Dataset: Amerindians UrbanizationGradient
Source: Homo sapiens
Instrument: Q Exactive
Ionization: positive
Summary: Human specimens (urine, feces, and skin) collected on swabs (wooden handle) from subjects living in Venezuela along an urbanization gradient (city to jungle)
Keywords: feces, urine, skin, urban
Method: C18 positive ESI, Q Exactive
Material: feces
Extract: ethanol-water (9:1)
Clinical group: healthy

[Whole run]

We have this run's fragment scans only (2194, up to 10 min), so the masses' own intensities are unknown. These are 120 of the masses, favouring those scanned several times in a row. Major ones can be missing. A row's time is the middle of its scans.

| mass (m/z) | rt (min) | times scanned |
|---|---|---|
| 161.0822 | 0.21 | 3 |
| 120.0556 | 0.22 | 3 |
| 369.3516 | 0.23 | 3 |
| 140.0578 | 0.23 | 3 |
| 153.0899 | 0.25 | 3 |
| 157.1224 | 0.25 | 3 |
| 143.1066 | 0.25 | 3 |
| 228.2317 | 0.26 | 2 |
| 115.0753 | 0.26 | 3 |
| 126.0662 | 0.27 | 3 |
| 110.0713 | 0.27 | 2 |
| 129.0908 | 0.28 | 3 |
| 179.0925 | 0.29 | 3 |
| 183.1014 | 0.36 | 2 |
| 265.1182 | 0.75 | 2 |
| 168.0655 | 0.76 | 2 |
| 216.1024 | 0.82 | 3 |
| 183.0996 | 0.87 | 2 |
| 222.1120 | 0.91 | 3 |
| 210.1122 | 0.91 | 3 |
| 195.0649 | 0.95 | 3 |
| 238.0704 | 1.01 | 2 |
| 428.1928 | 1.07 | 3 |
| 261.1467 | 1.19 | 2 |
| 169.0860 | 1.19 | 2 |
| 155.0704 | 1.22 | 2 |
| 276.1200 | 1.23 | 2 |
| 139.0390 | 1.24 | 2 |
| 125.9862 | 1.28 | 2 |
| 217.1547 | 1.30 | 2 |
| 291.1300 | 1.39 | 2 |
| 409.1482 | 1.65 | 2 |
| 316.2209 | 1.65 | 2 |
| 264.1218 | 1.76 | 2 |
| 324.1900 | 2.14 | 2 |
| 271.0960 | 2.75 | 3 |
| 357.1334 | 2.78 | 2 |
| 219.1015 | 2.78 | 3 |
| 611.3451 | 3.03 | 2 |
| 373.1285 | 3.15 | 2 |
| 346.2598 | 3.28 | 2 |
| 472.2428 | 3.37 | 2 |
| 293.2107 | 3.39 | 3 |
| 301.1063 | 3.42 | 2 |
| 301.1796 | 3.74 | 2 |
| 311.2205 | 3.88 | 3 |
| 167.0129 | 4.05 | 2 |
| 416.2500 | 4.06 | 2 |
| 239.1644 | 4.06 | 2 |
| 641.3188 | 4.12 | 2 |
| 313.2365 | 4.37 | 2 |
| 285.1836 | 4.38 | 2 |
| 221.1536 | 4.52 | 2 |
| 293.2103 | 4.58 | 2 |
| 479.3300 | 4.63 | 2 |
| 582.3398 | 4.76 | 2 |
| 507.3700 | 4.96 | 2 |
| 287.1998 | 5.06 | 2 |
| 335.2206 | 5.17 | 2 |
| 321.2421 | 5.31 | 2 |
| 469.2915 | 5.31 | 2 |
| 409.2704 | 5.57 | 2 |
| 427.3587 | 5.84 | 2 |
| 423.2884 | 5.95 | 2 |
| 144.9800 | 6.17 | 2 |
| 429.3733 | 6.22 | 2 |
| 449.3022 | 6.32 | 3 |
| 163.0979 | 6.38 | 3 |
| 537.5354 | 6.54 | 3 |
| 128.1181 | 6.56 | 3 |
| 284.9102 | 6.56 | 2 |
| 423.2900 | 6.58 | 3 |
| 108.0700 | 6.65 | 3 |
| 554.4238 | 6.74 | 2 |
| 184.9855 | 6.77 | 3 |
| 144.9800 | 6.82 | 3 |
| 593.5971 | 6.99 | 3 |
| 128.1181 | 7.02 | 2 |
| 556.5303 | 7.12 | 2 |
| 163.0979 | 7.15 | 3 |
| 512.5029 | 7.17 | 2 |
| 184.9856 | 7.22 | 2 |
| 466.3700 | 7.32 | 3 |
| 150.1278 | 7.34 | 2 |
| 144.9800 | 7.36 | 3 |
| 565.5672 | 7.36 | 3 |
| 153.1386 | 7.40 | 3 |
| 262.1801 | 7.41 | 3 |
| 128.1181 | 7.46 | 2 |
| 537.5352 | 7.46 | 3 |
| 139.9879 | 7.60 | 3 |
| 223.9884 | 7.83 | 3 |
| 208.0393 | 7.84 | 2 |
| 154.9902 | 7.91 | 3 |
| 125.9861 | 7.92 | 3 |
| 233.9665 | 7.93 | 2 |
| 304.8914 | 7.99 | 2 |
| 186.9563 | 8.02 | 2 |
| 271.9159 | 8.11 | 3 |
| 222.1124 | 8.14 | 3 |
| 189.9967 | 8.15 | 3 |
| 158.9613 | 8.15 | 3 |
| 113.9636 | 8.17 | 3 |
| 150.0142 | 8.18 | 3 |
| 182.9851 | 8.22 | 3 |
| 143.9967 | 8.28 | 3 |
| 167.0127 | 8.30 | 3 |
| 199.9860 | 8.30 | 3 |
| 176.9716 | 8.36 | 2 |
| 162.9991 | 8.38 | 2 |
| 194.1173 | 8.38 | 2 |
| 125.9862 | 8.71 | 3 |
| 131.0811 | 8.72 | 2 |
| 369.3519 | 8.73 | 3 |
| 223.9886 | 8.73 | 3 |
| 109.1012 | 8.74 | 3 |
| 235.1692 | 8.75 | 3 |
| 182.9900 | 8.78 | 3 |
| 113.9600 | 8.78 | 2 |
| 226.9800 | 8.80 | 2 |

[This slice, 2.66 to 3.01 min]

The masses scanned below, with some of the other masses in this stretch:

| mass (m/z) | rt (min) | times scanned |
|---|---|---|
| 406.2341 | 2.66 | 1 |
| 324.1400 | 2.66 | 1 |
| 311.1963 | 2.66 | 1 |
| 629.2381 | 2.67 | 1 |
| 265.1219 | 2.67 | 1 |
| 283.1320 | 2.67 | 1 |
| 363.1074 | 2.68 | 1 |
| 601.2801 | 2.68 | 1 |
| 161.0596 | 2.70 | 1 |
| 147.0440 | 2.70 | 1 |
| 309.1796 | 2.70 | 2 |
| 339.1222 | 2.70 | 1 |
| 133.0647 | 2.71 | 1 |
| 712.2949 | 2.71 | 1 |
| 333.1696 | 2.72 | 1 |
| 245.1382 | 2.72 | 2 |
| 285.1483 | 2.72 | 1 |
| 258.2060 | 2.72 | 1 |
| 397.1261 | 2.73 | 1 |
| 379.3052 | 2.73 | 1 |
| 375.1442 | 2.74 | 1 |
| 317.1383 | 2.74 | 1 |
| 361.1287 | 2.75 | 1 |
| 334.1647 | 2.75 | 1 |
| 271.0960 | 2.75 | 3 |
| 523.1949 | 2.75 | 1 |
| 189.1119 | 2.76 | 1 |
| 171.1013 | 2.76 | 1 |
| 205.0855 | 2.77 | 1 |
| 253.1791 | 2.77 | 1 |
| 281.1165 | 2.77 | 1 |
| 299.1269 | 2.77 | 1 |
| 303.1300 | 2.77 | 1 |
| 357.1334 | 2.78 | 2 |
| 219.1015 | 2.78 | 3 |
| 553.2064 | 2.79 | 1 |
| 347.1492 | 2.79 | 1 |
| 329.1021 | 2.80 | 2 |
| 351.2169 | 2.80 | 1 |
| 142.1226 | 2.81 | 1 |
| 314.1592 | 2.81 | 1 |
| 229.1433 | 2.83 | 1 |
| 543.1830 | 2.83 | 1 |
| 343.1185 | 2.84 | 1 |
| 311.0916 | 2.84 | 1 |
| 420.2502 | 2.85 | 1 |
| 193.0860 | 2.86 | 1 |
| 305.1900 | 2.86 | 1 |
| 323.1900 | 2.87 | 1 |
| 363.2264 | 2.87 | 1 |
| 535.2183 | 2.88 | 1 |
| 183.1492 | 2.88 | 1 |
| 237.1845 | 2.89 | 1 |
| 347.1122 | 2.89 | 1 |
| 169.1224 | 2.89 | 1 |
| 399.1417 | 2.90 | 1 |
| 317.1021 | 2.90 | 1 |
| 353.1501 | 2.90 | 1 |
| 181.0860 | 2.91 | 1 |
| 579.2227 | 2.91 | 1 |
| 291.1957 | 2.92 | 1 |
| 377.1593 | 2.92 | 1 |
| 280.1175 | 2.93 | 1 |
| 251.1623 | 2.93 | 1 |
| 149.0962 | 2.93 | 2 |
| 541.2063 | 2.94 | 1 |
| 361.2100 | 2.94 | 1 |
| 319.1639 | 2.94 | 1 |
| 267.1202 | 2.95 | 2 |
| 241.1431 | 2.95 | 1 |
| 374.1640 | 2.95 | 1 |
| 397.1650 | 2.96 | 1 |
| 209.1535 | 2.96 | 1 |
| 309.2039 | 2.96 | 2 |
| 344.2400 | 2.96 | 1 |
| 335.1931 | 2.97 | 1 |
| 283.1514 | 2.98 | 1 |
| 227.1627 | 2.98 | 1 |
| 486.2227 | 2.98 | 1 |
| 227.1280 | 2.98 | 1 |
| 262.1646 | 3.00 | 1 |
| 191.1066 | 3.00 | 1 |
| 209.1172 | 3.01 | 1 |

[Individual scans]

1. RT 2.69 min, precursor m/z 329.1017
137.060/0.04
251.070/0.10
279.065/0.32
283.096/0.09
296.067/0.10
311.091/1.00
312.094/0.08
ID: Ion C18H17O6+, likely [M+H]+ of C18H16O6; structure open.
Peak assignments:
- 137.060 C8H9O2+
- 251.070 C16H11O3+ (C2H6O3 lost)
- 279.065 C17H11O4+
- 283.096 C17H15O4+ (CH2O2 lost)
- 296.067 C17H12O5+•
- 311.091 C18H15O5+ (H2O lost)

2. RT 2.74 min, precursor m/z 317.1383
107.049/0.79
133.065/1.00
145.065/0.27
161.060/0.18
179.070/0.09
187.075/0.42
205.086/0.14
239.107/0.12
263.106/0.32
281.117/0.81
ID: Ion C18H21O5+, likely [M+H]+ of C18H20O5; structure open.
Peak assignments:
- 107.049 C7H7O+
- 133.065 C9H9O+
- 145.065 C10H9O+
- 161.060 C10H9O2+
- 179.070 C10H11O3+
- 187.075 C12H11O2+
- 205.086 C12H13O3+
- 239.107 C16H15O2+ (C2H6O3 lost)
- 263.106 C18H15O2+ (3 H2O lost)
- 281.117 C18H17O3+ (2 H2O lost)

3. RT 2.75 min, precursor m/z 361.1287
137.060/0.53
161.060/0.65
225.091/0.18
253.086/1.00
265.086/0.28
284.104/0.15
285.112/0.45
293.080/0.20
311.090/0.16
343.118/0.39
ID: Ion C19H21O7+, likely [M+H]+ of C19H20O7; structure open.
Peak assignments:
- 137.060 C8H9O2+
- 161.060 C10H9O2+
- 225.091 C15H13O2+
- 253.086 C16H13O3+
- 265.086 C17H13O3+
- 284.104 C17H16O4+•
- 285.112 C17H17O4+ (C2H4O3 lost)
- 293.080 C18H13O4+
- 311.090 C18H15O5+
- 343.118 C19H19O6+ (H2O lost)
Ranked candidates for C19H20O7 [M+H]+:
- Curlignan, COC(=O)c1cc(OC)c2c(c1)C(CO)C(c1ccc(O)c(OC)c1)O2 0.15
- COc1cc(C2Oc3c(OC)cc(C(=O)CO)cc3C2CO)ccc1O (in silico) 0.05
- not listed 0.80

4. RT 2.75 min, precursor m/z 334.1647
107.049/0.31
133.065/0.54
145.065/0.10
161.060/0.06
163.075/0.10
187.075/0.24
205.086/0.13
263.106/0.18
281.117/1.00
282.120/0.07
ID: Comes out with scan 2, and the two masses fit one molecule, C18H20O5, as [M+H]+ there and [M+NH4]+ here. So this ion is probably C18H24NO5+.
Peak assignments:
- 107.049 C7H7O+
- 133.065 C9H9O+
- 145.065 C10H9O+
- 161.060 C10H9O2+
- 163.075 C10H11O2+
- 187.075 C12H11O2+
- 205.086 C12H13O3+
- 263.106 C18H15O2+
- 281.117 C18H17O3+ (2 H2O + NH3 lost)

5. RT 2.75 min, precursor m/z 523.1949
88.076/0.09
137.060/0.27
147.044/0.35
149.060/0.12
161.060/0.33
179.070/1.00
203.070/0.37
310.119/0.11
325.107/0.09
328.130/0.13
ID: The ion is C29H31O9+.
Peak assignments:
- 137.060 C8H9O2+
- 147.044 C9H7O2+
- 149.060 C9H9O2+
- 161.060 C10H9O2+
- 179.070 C10H11O3+
- 203.070 C12H11O3+
- 310.119 C19H18O4+•
- 325.107 C19H17O5+
- 328.130 C19H20O5+•

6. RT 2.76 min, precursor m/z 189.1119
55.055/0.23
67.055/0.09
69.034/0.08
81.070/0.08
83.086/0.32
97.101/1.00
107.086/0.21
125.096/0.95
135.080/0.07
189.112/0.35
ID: Ion C9H17O4+, likely [M+H]+ of C9H16O4; structure open. Class: Fatty Acyls.
Peak assignments:
- 55.055 C4H7+
- 67.055 C5H7+
- 69.034 C4H5O+
- 81.070 C6H9+
- 83.086 C6H11+
- 97.101 C7H13+ (C2H4O4 lost)
- 107.086 C8H11+
- 125.096 C8H13O+ (CH2O2 + H2O lost)
- 135.080 C9H11O+ (3 H2O lost)
- 189.112 C9H17O4+ (precursor)
Ranked candidates for C9H16O4 [M+H]+:
- Azelaic acid, O=C(O)CCCCCCCC(=O)O 0.43
- 3-ethylheptanedioic acid, CCC(CCCC(=O)O)CC(=O)O 0.03
- 3,4-dimethylheptanedioic acid, CC(CCC(=O)O)C(C)CC(=O)O 0.03
- not listed 0.51

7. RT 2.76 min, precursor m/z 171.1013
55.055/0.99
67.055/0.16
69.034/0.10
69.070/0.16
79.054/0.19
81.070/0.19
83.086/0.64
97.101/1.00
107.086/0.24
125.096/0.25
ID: Appears at about the same time as scan 6, and together they fit one molecule, C9H16O4, as [M+H]+ there and [M+H-H2O]+ here. That would make the ion C9H15O3+.
Peak assignments:
- 55.055 C4H7+
- 67.055 C5H7+
- 69.034 C4H5O+
- 69.070 C5H9+
- 79.054 C6H7+ (C3H8O3 lost)
- 81.070 C6H9+ (C3H6O3 lost)
- 83.086 C6H11+ (C3H4O3 lost)
- 97.101 C7H13+ (C2H2O3 lost)
- 107.086 C8H11+ (CH2O2 + H2O lost)
- 125.096 C8H13O+ (CH2O2 lost)

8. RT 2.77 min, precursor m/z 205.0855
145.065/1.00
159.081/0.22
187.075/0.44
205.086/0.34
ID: The ion is C12H13O3+.
Peak assignments:
- 145.065 C10H9O+ (C2H4O2 lost)
- 159.081 C11H11O+ (CH2O2 lost)
- 187.075 C12H11O2+ (H2O lost)
- 205.086 C12H13O3+ (precursor)

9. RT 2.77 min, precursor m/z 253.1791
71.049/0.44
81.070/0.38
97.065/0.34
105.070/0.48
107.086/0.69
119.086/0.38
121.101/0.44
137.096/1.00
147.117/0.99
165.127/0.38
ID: The ion is C15H25O3+.
Peak assignments:
- 71.049 C4H7O+
- 81.070 C6H9+
- 97.065 C6H9O+
- 105.070 C8H9+
- 107.086 C8H11+
- 119.086 C9H11+
- 137.096 C9H13O+
- 147.117 C11H15+
- 165.127 C11H17O+ (C4H8O2 lost)

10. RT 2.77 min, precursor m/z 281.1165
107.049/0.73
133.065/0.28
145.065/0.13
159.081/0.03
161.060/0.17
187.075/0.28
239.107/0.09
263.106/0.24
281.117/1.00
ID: Elutes with scan 2, and together they fit one molecule, C18H20O5, as [M+H]+ there and [M+H-2H2O]+ here. The ion is then C18H17O3+.
Peak assignments:
- 107.049 C7H7O+
- 133.065 C9H9O+
- 145.065 C10H9O+
- 159.081 C11H11O+
- 161.060 C10H9O2+
- 187.075 C12H11O2+ (C6H6O lost)
- 239.107 C16H15O2+ (C2H2O lost)
- 263.106 C18H15O2+ (H2O lost)
- 281.117 C18H17O3+ (precursor)

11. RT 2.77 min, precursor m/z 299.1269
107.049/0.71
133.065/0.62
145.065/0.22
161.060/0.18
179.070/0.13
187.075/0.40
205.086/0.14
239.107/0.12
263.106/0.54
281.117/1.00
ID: Elutes with scan 2, and the two masses fit one molecule, C18H20O5, as [M+H]+ there and [M+H-H2O]+ here. Without that clue: C18H18O4, seen as [M+H]+. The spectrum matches Enterolactone, O=C1OCC(Cc2cccc(O)c2)C1Cc1cccc(O)c1 (MSI level 2). Compound class: Lignans, neolignans and related compounds > Furanoid lignans.
Peak assignments:
- 107.049 C7H7O+
- 133.065 C9H9O+
- 145.065 C10H9O+
- 161.060 C10H9O2+
- 179.070 C10H11O3+
- 187.075 C12H11O2+
- 205.086 C12H13O3+ (C6H6O lost)
- 239.107 C16H15O2+ (C2H4O2 lost)
- 263.106 C18H15O2+ (2 H2O lost)
- 281.117 C18H17O3+ (H2O lost)

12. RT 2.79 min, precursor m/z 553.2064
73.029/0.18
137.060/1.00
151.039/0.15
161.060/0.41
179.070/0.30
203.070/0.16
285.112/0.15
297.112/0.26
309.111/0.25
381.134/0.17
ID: Ion C30H33O10+, likely [M+H]+ of C30H32O10; structure open.
Peak assignments:
- 73.029 C3H5O2+
- 137.060 C8H9O2+
- 151.039 C8H7O3+
- 161.060 C10H9O2+
- 179.070 C10H11O3+
- 203.070 C12H11O3+
- 285.112 C17H17O4+
- 297.112 C18H17O4+
- 309.111 C19H17O4+
- 381.134 C22H21O6+

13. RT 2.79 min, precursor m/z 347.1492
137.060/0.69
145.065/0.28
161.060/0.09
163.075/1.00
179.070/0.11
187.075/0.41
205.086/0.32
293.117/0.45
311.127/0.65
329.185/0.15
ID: The ion is C19H23O6+.
Peak assignments:
- 137.060 C8H9O2+
- 145.065 C10H9O+
- 161.060 C10H9O2+
- 163.075 C10H11O2+
- 179.070 C10H11O3+
- 187.075 C12H11O2+
- 205.086 C12H13O3+
- 293.117 C19H17O3+ (3 H2O lost)
- 311.127 C19H19O4+ (2 H2O lost)

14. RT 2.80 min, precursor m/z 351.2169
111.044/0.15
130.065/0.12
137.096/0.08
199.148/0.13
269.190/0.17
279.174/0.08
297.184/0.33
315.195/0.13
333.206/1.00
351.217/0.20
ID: Ion C20H31O5+, likely [M+H]+ of C20H30O5; structure open.
Peak assignments:
- 111.044 C6H7O2+
- 137.096 C9H13O+
- 199.148 C15H19+
- 269.190 C19H25O+
- 279.174 C20H23O+
- 297.184 C20H25O2+ (3 H2O lost)
- 315.195 C20H27O3+ (2 H2O lost)
- 333.206 C20H29O4+ (H2O lost)
- 351.217 C20H31O5+ (precursor)

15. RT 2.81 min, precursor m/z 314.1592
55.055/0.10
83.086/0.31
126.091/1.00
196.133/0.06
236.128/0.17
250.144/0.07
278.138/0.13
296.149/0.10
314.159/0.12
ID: The ion is C15H24NO6+. Class: Carboxylic acids and derivatives.
Peak assignments:
- 55.055 C4H7+
- 83.086 C6H11+
- 126.091 C7H12NO+
- 196.133 C11H18NO2+
- 236.128 C13H18NO3+ (C2H6O3 lost)
- 250.144 C14H20NO3+ (CH2O2 + H2O lost)
- 278.138 C15H20NO4+ (2 H2O lost)
- 296.149 C15H22NO5+ (H2O lost)
- 314.159 C15H24NO6+ (precursor)

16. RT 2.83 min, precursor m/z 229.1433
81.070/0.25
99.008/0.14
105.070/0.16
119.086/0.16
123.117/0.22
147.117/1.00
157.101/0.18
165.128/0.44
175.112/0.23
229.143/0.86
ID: Level 3: C12H20O4 | [M+H]+ | FA 12:2;O2 or isomer. Compound class: fatty acid.
Peak assignments:
- 81.070 C6H9+
- 105.070 C8H9+
- 119.086 C9H11+
- 123.117 C9H15+
- 147.117 C11H15+
- 157.101 C12H13+
- 165.128 C11H17O+ (CH2O2 + H2O lost)
- 175.112 C12H15O+ (3 H2O lost)
- 229.143 C12H21O4+ (precursor)

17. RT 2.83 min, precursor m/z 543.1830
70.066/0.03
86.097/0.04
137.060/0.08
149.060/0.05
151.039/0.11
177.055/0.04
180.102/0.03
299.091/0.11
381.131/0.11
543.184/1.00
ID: Losses from the precursor: C6H10O5 to 381.131. Fragments with one fitting formula: 86.097 C5H12N+, 70.066 C4H8N+. Possible markers: 86.097 (leucine or isoleucine immonium), 70.066 (proline immonium).

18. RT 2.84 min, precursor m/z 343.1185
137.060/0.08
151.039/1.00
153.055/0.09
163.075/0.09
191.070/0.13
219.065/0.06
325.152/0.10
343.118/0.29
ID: The ion is C19H19O6+.
Peak assignments:
- 137.060 C8H9O2+
- 151.039 C8H7O3+
- 153.055 C8H9O3+
- 163.075 C10H11O2+
- 191.070 C11H11O3+
- 219.065 C12H11O4+
- 343.118 C19H19O6+ (precursor)

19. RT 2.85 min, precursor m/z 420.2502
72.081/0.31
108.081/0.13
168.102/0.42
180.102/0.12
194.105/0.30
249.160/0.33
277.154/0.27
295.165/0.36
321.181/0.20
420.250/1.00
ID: The ion is C22H34N3O5+.
Peak assignments:
- 72.081 C4H10N+
- 108.081 C7H10N+
- 168.102 C9H14NO2+
- 180.102 C10H14NO2+
- 194.105 C10H14N2O2+•
- 249.160 C14H21N2O2+
- 277.154 C15H21N2O3+
- 295.165 C15H23N2O4+
- 321.181 C17H25N2O4+ (C5H9NO lost)
- 420.250 C22H34N3O5+ (precursor)

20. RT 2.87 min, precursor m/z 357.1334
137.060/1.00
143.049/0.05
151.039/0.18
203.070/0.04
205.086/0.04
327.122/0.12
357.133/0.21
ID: The ion is C20H21O6+.
Peak assignments:
- 137.060 C8H9O2+
- 143.049 C10H7O+
- 151.039 C8H7O3+
- 203.070 C12H11O3+
- 205.086 C12H13O3+
- 327.122 C19H19O5+ (CH2O lost)
- 357.133 C20H21O6+ (precursor)

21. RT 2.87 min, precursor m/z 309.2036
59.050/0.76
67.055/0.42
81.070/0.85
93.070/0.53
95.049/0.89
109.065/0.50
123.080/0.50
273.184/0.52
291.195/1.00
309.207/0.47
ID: Best ion formula, uncertain: C18H29O4+.
Peak assignments:
- 59.050 C3H7O+
- 67.055 C5H7+
- 81.070 C6H9+
- 93.070 C7H9+
- 95.049 C6H7O+
- 109.065 C7H9O+
- 123.080 C8H11O+
- 273.184 C18H25O2+ (2 H2O lost)
- 291.195 C18H27O3+ (H2O lost)
- 309.207 C18H29O4+ (precursor)

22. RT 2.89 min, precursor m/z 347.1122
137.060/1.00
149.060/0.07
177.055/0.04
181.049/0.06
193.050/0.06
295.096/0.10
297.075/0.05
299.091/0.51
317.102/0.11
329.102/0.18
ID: [M+H]+ of C18H18O7; best candidate, uncertain: COc1cc(C2Oc3c(OC)cc(C(=O)O)cc3C2CO)ccc1O.
Peak assignments:
- 137.060 C8H9O2+
- 149.060 C9H9O2+
- 177.055 C10H9O3+
- 181.049 C9H9O4+
- 193.050 C10H9O4+
- 297.075 C17H13O5+
- 299.091 C17H15O5+ (CH4O2 lost)
- 317.102 C17H17O6+ (CH2O lost)
- 329.102 C18H17O6+ (H2O lost)
Ranked candidates for C18H18O7 [M+H]+:
- COc1cc(C2Oc3c(OC)cc(C(=O)O)cc3C2CO)ccc1O 0.52
- not listed 0.48

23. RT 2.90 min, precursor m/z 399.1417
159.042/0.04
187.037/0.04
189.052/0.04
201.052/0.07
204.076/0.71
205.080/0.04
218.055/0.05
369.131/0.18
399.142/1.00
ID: Ion C20H24NaO7+, likely [M+Na]+ of C20H24O7; structure open.
Peak assignments:
- 159.042 C8H8NaO2+
- 187.037 C9H8NaO3+
- 189.052 C9H10NaO3+
- 201.052 C10H10NaO3+
- 204.076 C10H13NaO3+•
- 369.131 C19H22NaO6+ (CH2O lost)
- 399.142 C20H24NaO7+ (precursor)
Ranked candidates for C20H24O7 [M+Na]+:
- COc1cc(C(=O)C(CO)Oc2ccc(CCCO)cc2OC)ccc1O (in silico) 0.21
- not listed 0.79

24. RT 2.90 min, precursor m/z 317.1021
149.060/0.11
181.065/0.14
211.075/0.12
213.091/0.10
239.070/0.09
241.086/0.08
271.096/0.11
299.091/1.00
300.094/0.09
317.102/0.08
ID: Ion C17H17O6+, likely [M+H]+ of C17H16O6; structure open.
Peak assignments:
- 149.060 C9H9O2+
- 181.065 C13H9O+
- 211.075 C14H11O2+
- 213.091 C14H13O2+
- 239.070 C15H11O3+ (C2H6O3 lost)
- 241.086 C15H13O3+ (C2H4O3 lost)
- 271.096 C16H15O4+ (CH2O2 lost)
- 299.091 C17H15O5+ (H2O lost)
- 317.102 C17H17O6+ (precursor)

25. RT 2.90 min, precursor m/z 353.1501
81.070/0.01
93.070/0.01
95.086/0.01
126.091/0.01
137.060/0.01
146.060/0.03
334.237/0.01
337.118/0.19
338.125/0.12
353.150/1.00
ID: Ion C20H21N2O4+, likely [M+H]+ of C20H20N2O4; structure open. Class: Quinolines and derivatives.
Peak assignments:
- 81.070 C6H9+
- 93.070 C7H9+
- 95.086 C7H11+
- 126.091 C7H12NO+
- 137.060 C8H9O2+
- 146.060 C9H8NO+
- 337.118 C19H17N2O4+ (CH4 lost)
- 338.125 C19H18N2O4+•
- 353.150 C20H21N2O4+ (precursor)
Ranked candidates for C20H20N2O4 [M+H]+:
- leniquinsin, COc1ccc(C=Nc2ccnc3cc(OC)c(OC)cc23)cc1OC 0.46
- not listed 0.54

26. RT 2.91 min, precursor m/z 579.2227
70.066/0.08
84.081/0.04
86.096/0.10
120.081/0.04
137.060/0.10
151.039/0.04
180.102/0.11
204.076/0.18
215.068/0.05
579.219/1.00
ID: Fragments with one fitting formula: 120.081 C8H10N+, 86.096 C5H12N+, 84.081 C5H10N+, 70.066 C4H8N+. Possible markers: 120.081 (phenylalanine immonium), 84.081 (lysine or pipecolate immonium), 70.066 (proline immonium).

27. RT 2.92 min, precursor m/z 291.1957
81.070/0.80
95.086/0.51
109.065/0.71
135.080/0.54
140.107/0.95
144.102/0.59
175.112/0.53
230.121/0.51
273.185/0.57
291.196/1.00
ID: Losses from the precursor: H2O to 273.185. Fragments with one fitting formula: 95.086 C7H11+, 81.070 C6H9+.

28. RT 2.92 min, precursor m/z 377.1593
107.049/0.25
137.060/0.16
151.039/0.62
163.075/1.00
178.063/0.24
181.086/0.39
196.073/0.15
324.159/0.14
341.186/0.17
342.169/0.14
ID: Comes out with scan 23, and together they fit one molecule, C20H24O7, as [M+Na]+ there and [M+H]+ here. The ion is then C20H25O7+.
Peak assignments:
- 107.049 C7H7O+
- 137.060 C8H9O2+
- 151.039 C8H7O3+
- 163.075 C10H11O2+
- 178.063 C10H10O3+•
- 181.086 C10H13O3+
- 196.073 C10H12O4+•
- 324.159 C17H24O6+•
Ranked candidates for C20H24O7 [M+H]+:
- COc1cc(C(=O)C(CO)Oc2ccc(CCCO)cc2OC)ccc1O (in silico) 0.14
- not listed 0.86

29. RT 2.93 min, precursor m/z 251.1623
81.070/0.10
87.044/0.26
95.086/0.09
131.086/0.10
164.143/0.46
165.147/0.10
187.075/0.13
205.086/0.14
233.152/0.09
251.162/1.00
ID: Losses from the precursor: H2O to 233.152. Fragments with one fitting formula: 131.086 C10H11+, 95.086 C7H11+, 87.044 C4H7O2+, 81.070 C6H9+.

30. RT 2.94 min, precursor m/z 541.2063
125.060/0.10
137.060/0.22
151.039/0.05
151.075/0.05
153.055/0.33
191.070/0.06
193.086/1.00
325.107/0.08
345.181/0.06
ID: Best ion formula, uncertain: C29H33O10+.
Peak assignments:
- 125.060 C7H9O2+
- 137.060 C8H9O2+
- 151.039 C8H7O3+
- 151.075 C9H11O2+
- 153.055 C8H9O3+
- 191.070 C11H11O3+
- 193.086 C11H13O3+
- 325.107 C19H17O5+

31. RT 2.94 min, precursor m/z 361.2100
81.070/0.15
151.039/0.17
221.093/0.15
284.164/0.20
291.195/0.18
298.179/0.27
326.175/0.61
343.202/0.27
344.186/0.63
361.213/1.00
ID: Ion C20H29N2O4+, likely [M+H]+ of C20H28N2O4; structure open.
Peak assignments:
- 81.070 C6H9+
- 151.039 C8H7O3+
- 221.093 C11H13N2O3+
- 284.164 C18H22NO2+ (C2H7NO2 lost)
- 291.195 C18H27O3+ (C2H2N2O lost)
- 298.179 C19H24NO2+ (CH5NO2 lost)
- 326.175 C20H24NO3+ (H2O + NH3 lost)
- 343.202 C20H27N2O3+ (H2O lost)
- 344.186 C20H26NO4+ (NH3 lost)
- 361.213 C20H29N2O4+ (precursor)

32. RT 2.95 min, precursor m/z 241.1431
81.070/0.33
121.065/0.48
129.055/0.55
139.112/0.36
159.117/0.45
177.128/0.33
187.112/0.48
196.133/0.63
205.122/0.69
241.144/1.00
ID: Ion C13H21O4+, likely [M+H]+ of C13H20O4; structure open.
Peak assignments:
- 81.070 C6H9+
- 121.065 C8H9O+
- 129.055 C6H9O3+
- 139.112 C9H15O+
- 159.117 C12H15+
- 177.128 C12H17O+ (CH2O2 + H2O lost)
- 187.112 C13H15O+ (3 H2O lost)
- 205.122 C13H17O2+ (2 H2O lost)
- 241.144 C13H21O4+ (precursor)

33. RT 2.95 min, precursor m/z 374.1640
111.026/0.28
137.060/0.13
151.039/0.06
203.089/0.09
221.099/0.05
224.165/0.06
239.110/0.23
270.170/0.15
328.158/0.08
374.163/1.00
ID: Best ion formula, uncertain: C17H28NO6S+. A better scan would help confirm this.
Peak assignments:
- 111.026 C6H7S+
- 137.060 C8H9O2+
- 151.039 C8H7O3+
- 203.089 C13H15S+
- 221.099 C13H17OS+
- 224.165 C13H22NO2+
- 239.110 C13H19O2S+
- 270.170 C14H24NO4+
- 328.158 C16H26NO4S+ (CH2O2 lost)
- 374.163 C17H28NO6S+ (precursor)

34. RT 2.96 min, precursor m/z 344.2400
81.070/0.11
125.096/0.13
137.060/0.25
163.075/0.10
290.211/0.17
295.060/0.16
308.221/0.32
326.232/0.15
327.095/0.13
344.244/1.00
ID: Fragments with one fitting formula: 81.070 C6H9+.

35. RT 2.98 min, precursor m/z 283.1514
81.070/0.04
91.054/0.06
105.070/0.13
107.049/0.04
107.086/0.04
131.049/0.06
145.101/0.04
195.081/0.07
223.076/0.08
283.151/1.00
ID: Fragments with one fitting formula: 145.101 C11H13+, 107.086 C8H11+, 105.070 C8H9+, 91.054 C7H7+, 81.070 C6H9+. Possible markers: 91.054 (benzyl or tropylium).

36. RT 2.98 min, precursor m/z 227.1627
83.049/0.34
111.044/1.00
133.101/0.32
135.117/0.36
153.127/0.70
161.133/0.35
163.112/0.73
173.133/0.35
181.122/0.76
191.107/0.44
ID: Fragments with one fitting formula: 161.133 C12H17+, 135.117 C10H15+.

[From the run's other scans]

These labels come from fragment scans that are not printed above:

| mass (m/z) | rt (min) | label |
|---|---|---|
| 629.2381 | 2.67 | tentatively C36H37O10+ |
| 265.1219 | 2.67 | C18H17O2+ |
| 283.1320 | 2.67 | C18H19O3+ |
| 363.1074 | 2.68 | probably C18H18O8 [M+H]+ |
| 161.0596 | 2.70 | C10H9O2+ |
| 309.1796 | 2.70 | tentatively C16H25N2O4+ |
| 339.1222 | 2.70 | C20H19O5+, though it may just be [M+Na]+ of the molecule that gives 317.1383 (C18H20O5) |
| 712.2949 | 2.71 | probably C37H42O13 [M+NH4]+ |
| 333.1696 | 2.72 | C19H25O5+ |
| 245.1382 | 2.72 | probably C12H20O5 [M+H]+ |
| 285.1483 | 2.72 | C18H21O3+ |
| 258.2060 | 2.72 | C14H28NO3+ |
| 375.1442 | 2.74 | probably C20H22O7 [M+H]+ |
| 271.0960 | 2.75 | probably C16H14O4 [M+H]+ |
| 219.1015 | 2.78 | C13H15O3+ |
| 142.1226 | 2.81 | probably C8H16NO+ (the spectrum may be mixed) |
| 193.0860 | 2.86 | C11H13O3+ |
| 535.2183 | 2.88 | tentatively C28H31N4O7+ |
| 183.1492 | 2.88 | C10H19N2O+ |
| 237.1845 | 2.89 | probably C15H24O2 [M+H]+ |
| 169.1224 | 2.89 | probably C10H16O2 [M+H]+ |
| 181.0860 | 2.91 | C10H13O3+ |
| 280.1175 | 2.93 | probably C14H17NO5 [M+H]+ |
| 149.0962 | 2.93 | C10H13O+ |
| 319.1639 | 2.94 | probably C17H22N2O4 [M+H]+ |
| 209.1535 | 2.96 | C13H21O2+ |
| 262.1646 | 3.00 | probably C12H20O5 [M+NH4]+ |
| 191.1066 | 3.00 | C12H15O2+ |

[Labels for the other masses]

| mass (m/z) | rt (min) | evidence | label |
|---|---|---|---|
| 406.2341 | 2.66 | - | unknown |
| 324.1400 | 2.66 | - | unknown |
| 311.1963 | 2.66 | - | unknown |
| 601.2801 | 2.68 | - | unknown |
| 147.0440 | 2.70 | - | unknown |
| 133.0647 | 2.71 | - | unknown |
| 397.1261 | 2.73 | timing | probably [M+Na]+ of the molecule that gives 375.1442 (C20H22O7) |
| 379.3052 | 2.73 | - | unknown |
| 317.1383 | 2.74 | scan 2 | probably C18H20O5 [M+H]+ |
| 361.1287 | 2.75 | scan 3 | probably C19H20O7 [M+H]+ |
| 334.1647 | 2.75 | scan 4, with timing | probably [M+NH4]+ of the molecule that gives 317.1383 (C18H20O5) |
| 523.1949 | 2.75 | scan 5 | C29H31O9+ |
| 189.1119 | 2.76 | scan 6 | probably C9H16O4 [M+H]+ |
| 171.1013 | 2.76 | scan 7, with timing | probably [M+H-H2O]+ of the molecule that gives 189.1119 (C9H16O4) |
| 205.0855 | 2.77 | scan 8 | C12H13O3+ |
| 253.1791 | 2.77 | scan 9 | C15H25O3+ |
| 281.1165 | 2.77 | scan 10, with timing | probably [M+H-H2O]+ of the molecule that gives 299.1269 (putatively Enterolactone) |
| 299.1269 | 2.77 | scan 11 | putatively Enterolactone, C18H18O4 [M+H]+ |
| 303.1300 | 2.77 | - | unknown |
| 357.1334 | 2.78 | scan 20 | C20H21O6+ |
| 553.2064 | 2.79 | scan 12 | probably C30H32O10 [M+H]+ |
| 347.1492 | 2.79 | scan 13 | C19H23O6+ |
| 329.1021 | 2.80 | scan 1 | probably C18H16O6 [M+H]+ |
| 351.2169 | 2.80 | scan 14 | probably C20H30O5 [M+H]+ |
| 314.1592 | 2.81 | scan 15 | C15H24NO6+ |
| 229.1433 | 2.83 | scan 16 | tentatively FA 12:2;O2 or an isomer, C12H20O4 [M+H]+ |
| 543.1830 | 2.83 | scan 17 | unknown |
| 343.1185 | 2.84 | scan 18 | C19H19O6+ |
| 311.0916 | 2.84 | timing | probably [M+H-H2O]+ of the molecule that gives 329.1021 (C18H16O6) |
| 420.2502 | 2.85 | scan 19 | C22H34N3O5+ |
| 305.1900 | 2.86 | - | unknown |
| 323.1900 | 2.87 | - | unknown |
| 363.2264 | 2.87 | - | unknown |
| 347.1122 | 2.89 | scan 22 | tentatively COc1cc(C2Oc3c(OC)cc(C(=O)O)cc3C2CO)ccc1O, C18H18O7 [M+H]+ |
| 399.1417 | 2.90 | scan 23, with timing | probably [M+Na]+ of the molecule that gives 377.1593 (C20H24O7) |
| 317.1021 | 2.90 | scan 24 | probably C17H16O6 [M+H]+ |
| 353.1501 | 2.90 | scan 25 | probably C20H20N2O4 [M+H]+ |
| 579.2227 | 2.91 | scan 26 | unknown |
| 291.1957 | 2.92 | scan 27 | unknown |
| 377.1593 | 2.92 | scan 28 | probably C20H24O7 [M+H]+ |
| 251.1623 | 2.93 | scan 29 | unknown |
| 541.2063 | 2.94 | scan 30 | tentatively C29H33O10+ |
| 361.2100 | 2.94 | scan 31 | probably C20H28N2O4 [M+H]+ |
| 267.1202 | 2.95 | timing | probably [M+Na]+ of the molecule that gives 262.1646 (C12H20O5) |
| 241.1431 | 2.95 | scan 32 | probably C13H20O4 [M+H]+ |
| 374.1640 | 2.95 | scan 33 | tentatively C17H28NO6S+ |
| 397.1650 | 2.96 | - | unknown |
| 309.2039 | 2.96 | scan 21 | tentatively C18H29O4+ |
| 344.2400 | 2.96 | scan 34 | unknown |
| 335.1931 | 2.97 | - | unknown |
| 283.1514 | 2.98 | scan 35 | unknown |
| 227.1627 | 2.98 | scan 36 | unknown |
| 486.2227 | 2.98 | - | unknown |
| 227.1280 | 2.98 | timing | probably [M+H-H2O]+ of the molecule that gives 262.1646 (C12H20O5) |
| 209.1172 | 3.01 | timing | probably [M+H-2H2O]+ of the molecule that gives 262.1646 (C12H20O5) |

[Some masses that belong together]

- At 2.74 min, 2 masses probably come from one molecule, C20H22O7: 375.1442 [M+H]+ and 397.1261 [M+Na]+.
- At 2.74 min, 2 masses probably come from one molecule, C18H20O5: 317.1383 [M+H]+ and 334.1647 [M+NH4]+.
- At 2.76 min, 2 masses probably come from one molecule, C9H16O4: 189.1119 [M+H]+ and 171.1013 [M+H-H2O]+.
- At 2.77 min, 2 masses probably come from one molecule, putatively Enterolactone (C18H18O4): 299.1269 [M+H]+ and 281.1165 [M+H-H2O]+.
- At 2.80 min, 2 masses probably come from one molecule, C18H16O6: 329.1021 [M+H]+ and 311.0916 [M+H-H2O]+.
- At 2.92 min, 2 masses probably come from one molecule, C20H24O7: 377.1593 [M+H]+ and 399.1417 [M+Na]+.
- At 3.00 min, 4 masses probably come from one molecule, C12H20O5: 262.1646 [M+NH4]+, 267.1202 [M+Na]+, 227.1280 [M+H-H2O]+ and 209.1172 [M+H-2H2O]+.